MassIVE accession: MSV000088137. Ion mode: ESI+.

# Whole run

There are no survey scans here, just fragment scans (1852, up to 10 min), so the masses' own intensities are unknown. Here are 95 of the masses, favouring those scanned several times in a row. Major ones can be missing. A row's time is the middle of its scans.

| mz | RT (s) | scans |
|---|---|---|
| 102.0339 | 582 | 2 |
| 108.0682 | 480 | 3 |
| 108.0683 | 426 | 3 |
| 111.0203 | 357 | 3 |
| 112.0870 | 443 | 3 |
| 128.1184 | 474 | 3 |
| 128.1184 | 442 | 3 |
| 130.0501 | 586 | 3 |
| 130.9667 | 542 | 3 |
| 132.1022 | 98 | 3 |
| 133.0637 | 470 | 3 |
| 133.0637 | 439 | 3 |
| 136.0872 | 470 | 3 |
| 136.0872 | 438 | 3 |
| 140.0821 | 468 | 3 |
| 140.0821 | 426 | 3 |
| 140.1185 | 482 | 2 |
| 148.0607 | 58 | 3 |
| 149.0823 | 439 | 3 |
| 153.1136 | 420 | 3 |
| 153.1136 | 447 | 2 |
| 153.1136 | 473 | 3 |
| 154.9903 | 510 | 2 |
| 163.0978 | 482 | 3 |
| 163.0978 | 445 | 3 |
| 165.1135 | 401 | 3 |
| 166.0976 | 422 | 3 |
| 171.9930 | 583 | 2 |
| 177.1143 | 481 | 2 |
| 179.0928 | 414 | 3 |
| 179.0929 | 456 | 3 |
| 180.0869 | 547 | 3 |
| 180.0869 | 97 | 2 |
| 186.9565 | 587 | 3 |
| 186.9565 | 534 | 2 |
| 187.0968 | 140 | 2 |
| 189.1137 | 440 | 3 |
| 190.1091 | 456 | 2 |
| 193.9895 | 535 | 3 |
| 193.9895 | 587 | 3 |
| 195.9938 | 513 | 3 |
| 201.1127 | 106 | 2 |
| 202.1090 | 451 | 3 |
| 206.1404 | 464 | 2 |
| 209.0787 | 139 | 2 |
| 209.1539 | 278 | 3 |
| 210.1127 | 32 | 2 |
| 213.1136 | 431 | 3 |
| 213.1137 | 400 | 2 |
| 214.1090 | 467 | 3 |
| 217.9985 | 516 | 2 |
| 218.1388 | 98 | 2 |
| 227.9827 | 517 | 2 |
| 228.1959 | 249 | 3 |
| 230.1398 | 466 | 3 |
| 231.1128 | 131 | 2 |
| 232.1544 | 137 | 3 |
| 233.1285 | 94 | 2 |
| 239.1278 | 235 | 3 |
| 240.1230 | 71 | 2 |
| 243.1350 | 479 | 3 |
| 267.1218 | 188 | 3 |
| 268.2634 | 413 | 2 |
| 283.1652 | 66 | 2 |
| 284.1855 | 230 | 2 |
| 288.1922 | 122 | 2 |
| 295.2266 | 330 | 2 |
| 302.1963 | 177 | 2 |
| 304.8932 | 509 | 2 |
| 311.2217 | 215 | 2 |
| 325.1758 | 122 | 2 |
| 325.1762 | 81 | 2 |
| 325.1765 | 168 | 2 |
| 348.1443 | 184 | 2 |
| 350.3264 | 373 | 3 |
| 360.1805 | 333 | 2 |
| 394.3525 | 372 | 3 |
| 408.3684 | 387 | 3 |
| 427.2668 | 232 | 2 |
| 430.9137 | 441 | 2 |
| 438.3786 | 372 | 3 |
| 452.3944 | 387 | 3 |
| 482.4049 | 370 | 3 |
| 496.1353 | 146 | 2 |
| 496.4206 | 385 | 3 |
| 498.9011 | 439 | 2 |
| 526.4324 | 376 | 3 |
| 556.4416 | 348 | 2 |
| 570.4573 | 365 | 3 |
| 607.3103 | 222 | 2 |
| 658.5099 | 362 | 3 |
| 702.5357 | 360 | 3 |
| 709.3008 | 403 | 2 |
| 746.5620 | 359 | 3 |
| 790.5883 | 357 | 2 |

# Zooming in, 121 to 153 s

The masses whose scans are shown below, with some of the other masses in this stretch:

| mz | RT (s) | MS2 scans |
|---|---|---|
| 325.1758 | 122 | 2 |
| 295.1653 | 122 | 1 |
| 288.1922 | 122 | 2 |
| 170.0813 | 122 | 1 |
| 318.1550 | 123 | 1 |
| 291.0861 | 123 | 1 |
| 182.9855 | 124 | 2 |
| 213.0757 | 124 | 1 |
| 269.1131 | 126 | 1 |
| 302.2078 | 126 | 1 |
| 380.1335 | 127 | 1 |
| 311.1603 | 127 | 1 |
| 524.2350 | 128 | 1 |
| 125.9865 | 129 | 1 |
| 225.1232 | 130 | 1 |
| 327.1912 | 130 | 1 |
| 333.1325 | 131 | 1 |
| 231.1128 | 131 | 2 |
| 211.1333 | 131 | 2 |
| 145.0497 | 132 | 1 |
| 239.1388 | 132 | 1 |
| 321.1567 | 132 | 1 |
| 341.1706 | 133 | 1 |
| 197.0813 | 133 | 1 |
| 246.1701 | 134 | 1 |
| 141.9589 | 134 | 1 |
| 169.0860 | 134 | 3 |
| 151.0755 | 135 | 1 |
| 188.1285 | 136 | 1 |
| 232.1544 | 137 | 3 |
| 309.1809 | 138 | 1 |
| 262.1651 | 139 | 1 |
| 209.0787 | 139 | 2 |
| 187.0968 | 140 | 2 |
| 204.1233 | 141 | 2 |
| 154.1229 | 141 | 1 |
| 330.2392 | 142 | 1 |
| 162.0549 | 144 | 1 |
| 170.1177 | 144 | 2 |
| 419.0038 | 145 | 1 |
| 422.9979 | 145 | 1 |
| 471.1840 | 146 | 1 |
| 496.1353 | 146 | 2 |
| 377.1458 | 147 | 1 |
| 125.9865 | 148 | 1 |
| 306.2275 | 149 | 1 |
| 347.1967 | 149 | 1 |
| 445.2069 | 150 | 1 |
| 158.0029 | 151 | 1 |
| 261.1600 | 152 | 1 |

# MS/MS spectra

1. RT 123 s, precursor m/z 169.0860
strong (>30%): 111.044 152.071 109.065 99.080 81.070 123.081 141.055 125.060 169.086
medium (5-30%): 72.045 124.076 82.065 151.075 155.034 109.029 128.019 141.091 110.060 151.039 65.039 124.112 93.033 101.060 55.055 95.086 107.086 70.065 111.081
Mass differences fit H2O to 151.075, C2H4 to 141.055, CH2O2 to 123.081, C2H4O2 to 109.065. Low-mass fragments fit 141.091 C8H13O2+, 141.055 C7H9O3+, 125.060 C7H9O2+, 124.076 C7H10NO+, 123.081 C8H11O+, 111.081 C7H11O+, 111.044 C6H7O2+, 110.060 C6H8NO+, 109.065 C7H9O+, 109.029 C6H5O2+, 107.086 C8H11+, 101.060 C5H9O2+, 99.080 C6H11O+, 95.086 C7H11+, 93.033 C6H5O+, 81.070 C6H9+, 65.039 C5H5+, 55.055 C4H7+.

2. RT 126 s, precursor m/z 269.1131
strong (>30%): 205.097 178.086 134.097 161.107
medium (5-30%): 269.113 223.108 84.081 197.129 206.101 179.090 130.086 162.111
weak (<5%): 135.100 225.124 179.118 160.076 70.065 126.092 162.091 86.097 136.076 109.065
Likely formula C12H16N2O5 ([M+H]+, ion C12H17N2O5+). Confidence 0.99. Class: Carboxylic acids and derivatives.
Ranked candidates for C12H16N2O5 [M+H]+: 18% NC(CCCCn1c(C=O)ccc1C(=O)O)C(=O)O (in silico); 82% not listed
Peak formulas, by exact mass: 84.081 C5H10N+; 130.086 C6H12NO2+; 134.097 C9H12N+; 161.107 C10H13N2+; 178.086 C10H12NO2+; 197.129 C10H17N2O2+; 205.097 C11H13N2O2+; 223.108 C11H15N2O3+; 225.124 C11H17N2O3+; 269.113 precursor

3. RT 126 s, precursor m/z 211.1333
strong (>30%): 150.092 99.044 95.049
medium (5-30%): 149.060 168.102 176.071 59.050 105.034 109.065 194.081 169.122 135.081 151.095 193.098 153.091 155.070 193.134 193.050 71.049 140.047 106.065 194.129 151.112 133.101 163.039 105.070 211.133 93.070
Likely formula C12H18O3 ([M+H]+, ion C12H19O3+). Confidence 0.92.
Peak formulas, by exact mass: 59.050 C3H7O+; 71.049 C4H7O+; 93.070 C7H9+; 95.049 C6H7O+; 99.044 C5H7O2+; 105.034 C7H5O+; 105.070 C8H9+; 109.065 C7H9O+; 133.101 C10H13+; 135.081 C9H11O+; 149.060 C9H9O2+; 151.112 C10H15O+; 153.091 C9H13O2+; 155.070 C8H11O3+; 169.122 C10H17O2+; 211.133 precursor

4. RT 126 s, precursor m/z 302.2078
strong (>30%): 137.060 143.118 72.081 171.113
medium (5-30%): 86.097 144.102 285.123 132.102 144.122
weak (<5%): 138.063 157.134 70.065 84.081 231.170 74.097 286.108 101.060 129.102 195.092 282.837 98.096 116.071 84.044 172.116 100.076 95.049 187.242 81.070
Likely formula C14H27N3O4 ([M+H]+, ion C14H28N3O4+). Confidence 0.93.
Ranked candidates for C14H27N3O4 [M+H]+: 19% Ala-Val-Leu, CC(C)CC(NC(=O)C(NC(=O)C(C)N)C(C)C)C(=O)O; 9% Ala-Val-Ile, CCC(C)C(NC(=O)C(NC(=O)C(C)N)C(C)C)C(=O)O; 72% not listed
Peak formulas, by exact mass: 72.081 C4H10N+; 86.097 C5H12N+; 132.102 C6H14NO2+; 137.060 C8H9O2+; 143.118 C7H15N2O+; 144.102 C7H14NO2+; 157.134 C8H17N2O+; 171.113 C8H15N2O2+

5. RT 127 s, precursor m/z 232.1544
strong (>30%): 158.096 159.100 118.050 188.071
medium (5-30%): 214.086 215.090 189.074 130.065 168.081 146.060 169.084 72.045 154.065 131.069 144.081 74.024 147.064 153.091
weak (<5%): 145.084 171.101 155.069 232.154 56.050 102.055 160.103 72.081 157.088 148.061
Tentative composition C11H22NO4+. Some main peaks are unassigned, so the spectrum may be mixed.

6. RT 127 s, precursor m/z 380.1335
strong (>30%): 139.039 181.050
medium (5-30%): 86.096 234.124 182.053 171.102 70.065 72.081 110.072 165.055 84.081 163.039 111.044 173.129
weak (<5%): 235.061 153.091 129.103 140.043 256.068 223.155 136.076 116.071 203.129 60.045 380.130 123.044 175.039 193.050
Likely formula C18H18O8 ([M+NH4]+, ion C18H22NO8+). Confidence 0.94.
Peak formulas, by exact mass: 111.044 C6H7O2+; 139.039 C7H7O3+; 163.039 C9H7O3+; 165.055 C9H9O3+; 171.102 C9H15O3+; 181.050 C9H9O4+; 235.061 C12H11O5+

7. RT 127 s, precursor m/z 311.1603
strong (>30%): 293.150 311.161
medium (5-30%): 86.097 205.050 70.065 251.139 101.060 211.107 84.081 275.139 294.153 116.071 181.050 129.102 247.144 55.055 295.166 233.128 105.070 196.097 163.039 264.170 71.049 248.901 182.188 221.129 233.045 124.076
Likely formula C15H22N2O5 ([M+H]+, ion C15H23N2O5+). Confidence 0.71.
Peak formulas, by exact mass: 55.055 C4H7+; 70.065 C4H8N+; 71.049 C4H7O+; 84.081 C5H10N+; 86.097 C5H12N+; 101.060 C5H9O2+; 105.070 C8H9+; 116.071 C5H10NO2+; 124.076 C7H10NO+; 129.102 C6H13N2O+; 163.039 C9H7O3+; 181.050 C9H9O4+; 196.097 C10H14NO3+; 211.107 C10H15N2O3+; 221.129 C12H17N2O2+; 233.128 C13H17N2O2+; 247.144 C14H19N2O2+; 251.139 C13H19N2O3+; 275.139 C15H19N2O3+; 293.150 C15H21N2O4+; 311.161 precursor

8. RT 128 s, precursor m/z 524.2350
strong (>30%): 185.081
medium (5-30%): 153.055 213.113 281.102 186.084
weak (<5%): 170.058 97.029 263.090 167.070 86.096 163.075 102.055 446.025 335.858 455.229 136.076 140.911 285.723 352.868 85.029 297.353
Likely formula C22H34O13 ([M+NH4]+, ion C22H38NO13+). Confidence 0.96.
Peak formulas, by exact mass: 97.029 C5H5O2+; 153.055 C8H9O3+; 185.081 C9H13O4+; 213.113 C11H17O4+; 263.090 C14H15O5+; 281.102 C14H17O6+

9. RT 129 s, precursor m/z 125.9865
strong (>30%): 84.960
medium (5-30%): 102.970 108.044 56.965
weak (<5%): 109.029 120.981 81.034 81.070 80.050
Reads as calcium adduct ion (CaC3H4NO2+). Confidence 0.65.

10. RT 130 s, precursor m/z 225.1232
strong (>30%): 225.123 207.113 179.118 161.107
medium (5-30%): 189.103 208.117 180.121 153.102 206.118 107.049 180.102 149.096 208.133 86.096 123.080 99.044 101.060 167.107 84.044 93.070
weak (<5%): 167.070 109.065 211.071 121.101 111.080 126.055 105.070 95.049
Likely formula C11H16N2O3 ([M+H]+, ion C11H17N2O3+). Confidence 0.86.
Peak formulas, by exact mass: 84.044 C4H6NO+; 86.096 C5H12N+; 93.070 C7H9+; 95.049 C6H7O+; 99.044 C5H7O2+; 101.060 C5H9O2+; 105.070 C8H9+; 107.049 C7H7O+; 109.065 C7H9O+; 111.080 C7H11O+; 121.101 C9H13+; 123.080 C8H11O+; 126.055 C6H8NO2+; 149.096 C10H13O+; 153.102 C8H13N2O+; 161.107 C10H13N2+; 167.070 C9H11O3+; 167.107 C10H15O2+; 179.118 C10H15N2O+; 180.102 C10H14NO2+; 189.103 C11H13N2O+; 207.113 C11H15N2O2+; 225.123 precursor

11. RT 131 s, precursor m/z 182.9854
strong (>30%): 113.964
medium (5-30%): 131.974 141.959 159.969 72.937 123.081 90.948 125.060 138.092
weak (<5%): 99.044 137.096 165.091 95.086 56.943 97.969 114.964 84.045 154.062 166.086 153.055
Likely inorganic or metal-containing ion. Confidence 0.80.

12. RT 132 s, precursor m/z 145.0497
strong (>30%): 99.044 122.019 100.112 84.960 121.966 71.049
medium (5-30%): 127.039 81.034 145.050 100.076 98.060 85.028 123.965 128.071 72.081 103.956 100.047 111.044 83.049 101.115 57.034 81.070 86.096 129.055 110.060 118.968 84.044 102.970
Ion formula C6H9O4+; adduct and structure open. Some main peaks are unassigned, so the spectrum may be mixed.

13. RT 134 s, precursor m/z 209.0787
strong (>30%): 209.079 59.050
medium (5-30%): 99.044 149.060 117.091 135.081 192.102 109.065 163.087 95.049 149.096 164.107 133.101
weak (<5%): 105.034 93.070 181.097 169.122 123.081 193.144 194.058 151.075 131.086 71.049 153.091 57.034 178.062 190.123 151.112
Tentative composition C9H14NaO4+. The call may need more than this one scan. Confidence 0.67.
Peak formulas, by exact mass: 57.034 C3H5O+; 59.050 C3H7O+; 71.049 C4H7O+; 93.070 C7H9+; 95.049 C6H7O+; 99.044 C5H7O2+; 105.034 C7H5O+; 109.065 C7H9O+; 117.091 C6H13O2+; 123.081 C8H11O+; 135.081 C9H11O+; 149.060 C9H9O2+; 151.075 C9H11O2+; 209.079 precursor

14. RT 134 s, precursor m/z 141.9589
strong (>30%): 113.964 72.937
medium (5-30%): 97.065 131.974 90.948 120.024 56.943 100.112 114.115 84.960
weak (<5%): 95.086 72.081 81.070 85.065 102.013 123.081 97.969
Reads as iron adduct ion (FeC3H4NO2+). Confidence 0.97.

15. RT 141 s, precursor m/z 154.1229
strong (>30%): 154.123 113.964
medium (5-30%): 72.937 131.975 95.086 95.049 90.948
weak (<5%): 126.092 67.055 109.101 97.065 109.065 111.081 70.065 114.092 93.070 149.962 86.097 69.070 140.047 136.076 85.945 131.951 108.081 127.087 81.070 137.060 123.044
Tentative composition C9H16NO+.

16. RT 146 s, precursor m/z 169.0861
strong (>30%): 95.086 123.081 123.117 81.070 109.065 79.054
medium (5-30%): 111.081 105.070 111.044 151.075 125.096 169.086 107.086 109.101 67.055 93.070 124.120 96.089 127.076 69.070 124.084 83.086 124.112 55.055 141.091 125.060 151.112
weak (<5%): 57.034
Likely formula C9H12O3 ([M+H]+, ion C9H13O3+). Confidence 0.74.
Peak formulas, by exact mass: 55.055 C4H7+; 57.034 C3H5O+; 67.055 C5H7+; 69.070 C5H9+; 79.054 C6H7+; 81.070 C6H9+; 83.086 C6H11+; 93.070 C7H9+; 95.086 C7H11+; 105.070 C8H9+; 107.086 C8H11+; 109.065 C7H9O+; 111.044 C6H7O2+; 111.081 C7H11O+; 123.081 C8H11O+; 125.060 C7H9O2+; 125.096 C8H13O+; 127.076 C7H11O2+; 141.091 C8H13O2+; 151.075 C9H11O2+; 169.086 precursor

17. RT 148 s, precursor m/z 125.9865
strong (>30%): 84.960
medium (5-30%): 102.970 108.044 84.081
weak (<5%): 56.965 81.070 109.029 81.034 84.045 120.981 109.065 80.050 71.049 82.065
Reads as calcium adduct ion (CaC3H4NO2+). Confidence 0.65.

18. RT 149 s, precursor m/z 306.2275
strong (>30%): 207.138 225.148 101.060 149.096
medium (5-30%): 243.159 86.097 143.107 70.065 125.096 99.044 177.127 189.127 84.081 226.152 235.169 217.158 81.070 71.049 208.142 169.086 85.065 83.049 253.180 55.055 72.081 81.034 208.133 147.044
Tentative composition C15H32NO5+. Confidence 0.81.
Peak formulas, by exact mass: 55.055 C4H7+; 71.049 C4H7O+; 81.034 C5H5O+; 81.070 C6H9+; 83.049 C5H7O+; 85.065 C5H9O+; 99.044 C5H7O2+; 101.060 C5H9O2+; 125.096 C8H13O+; 143.107 C8H15O2+; 149.096 C10H13O+; 177.127 C12H17O+; 189.127 C13H17O+; 207.138 C13H19O2+; 208.133 C12H18NO2+; 217.158 C15H21O+; 225.148 C13H21O3+; 235.169 C15H23O2+; 243.159 C13H23O4+; 253.180 C15H25O3+

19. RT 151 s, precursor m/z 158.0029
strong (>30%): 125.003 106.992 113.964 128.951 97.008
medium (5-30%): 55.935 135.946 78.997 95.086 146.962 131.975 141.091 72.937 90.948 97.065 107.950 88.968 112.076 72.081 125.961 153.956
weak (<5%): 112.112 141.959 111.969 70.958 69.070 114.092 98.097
Reads as iron adduct ion (FeC5H10O2+). Confidence 0.97.

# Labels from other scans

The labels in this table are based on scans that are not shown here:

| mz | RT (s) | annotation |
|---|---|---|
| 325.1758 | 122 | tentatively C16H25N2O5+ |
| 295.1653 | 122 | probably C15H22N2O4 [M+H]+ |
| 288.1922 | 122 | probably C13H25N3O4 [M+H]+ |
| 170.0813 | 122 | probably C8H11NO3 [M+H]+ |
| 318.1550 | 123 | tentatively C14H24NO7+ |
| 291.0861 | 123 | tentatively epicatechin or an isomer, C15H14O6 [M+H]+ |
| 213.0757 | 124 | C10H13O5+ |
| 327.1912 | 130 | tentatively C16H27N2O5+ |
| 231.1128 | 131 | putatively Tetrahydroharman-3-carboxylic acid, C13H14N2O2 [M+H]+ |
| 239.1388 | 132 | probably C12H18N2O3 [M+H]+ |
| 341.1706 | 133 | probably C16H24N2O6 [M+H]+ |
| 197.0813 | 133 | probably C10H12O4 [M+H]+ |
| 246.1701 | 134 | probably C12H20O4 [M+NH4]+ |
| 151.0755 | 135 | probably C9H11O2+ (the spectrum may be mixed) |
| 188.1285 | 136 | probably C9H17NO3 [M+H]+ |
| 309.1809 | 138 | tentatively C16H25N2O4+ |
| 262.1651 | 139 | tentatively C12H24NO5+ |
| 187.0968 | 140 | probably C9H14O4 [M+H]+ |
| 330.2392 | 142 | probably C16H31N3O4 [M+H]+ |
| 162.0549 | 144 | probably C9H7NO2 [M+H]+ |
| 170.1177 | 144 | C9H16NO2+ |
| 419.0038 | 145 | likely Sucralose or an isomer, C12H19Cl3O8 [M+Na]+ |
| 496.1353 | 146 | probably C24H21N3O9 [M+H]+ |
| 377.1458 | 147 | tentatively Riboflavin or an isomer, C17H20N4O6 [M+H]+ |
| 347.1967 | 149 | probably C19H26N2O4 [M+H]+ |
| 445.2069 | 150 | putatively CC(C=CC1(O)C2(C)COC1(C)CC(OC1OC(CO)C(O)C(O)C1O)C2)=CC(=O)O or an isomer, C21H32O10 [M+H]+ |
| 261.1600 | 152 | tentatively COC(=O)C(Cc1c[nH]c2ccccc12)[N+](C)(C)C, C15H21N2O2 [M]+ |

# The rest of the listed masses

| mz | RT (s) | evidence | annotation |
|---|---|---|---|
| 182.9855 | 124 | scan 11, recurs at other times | probably an inorganic or metal-containing ion (perhaps background, or a peak's tail) |
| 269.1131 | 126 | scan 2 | probably C12H16N2O5 [M+H]+ |
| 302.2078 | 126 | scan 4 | probably C14H27N3O4 [M+H]+ |
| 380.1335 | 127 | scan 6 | probably C18H18O8 [M+NH4]+ |
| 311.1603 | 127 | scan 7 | probably C15H22N2O5 [M+H]+ |
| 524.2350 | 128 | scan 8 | probably C22H34O13 [M+NH4]+ |
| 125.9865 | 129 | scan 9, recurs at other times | probably a calcium adduct ion (perhaps background, or a peak's tail) |
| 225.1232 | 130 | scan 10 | probably C11H16N2O3 [M+H]+ |
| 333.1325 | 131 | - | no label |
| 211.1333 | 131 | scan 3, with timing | probably [M+H-H2O]+ of the molecule that gives 246.1701 (C12H20O4) |
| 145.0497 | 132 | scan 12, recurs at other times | probably C6H9O4+ (the spectrum may be mixed) (perhaps background, or a peak's tail) |
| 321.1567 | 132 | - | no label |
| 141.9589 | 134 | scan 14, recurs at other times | probably an iron adduct ion (perhaps background, or a peak's tail) |
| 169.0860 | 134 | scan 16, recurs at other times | probably C9H12O3 [M+H]+ (perhaps background, or a peak's tail) |
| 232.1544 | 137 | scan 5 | tentatively C11H22NO4+ (the spectrum may be mixed) |
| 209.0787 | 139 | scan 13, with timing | probably [M+Na]+ of the molecule that gives 187.0968 (C9H14O4) |
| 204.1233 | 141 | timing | probably [M+NH4]+ of the molecule that gives 187.0968 (C9H14O4) |
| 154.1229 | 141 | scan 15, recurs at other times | tentatively C9H16NO+ (perhaps background, or a peak's tail) |
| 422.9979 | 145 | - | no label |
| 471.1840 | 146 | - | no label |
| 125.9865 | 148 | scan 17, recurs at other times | probably a calcium adduct ion (perhaps background, or a peak's tail) |
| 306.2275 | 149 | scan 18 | tentatively C15H32NO5+ |
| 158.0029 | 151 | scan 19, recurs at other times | probably an iron adduct ion (perhaps background, or a peak's tail) |

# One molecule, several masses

- At 134 s, 2 masses probably come from one molecule, C12H20O4: 246.1701 [M+NH4]+ and 211.1333 [M+H-H2O]+.
- At 140 s, 3 masses probably come from one molecule, C9H14O4: 187.0968 [M+H]+, 209.0787 [M+Na]+ and 204.1233 [M+NH4]+.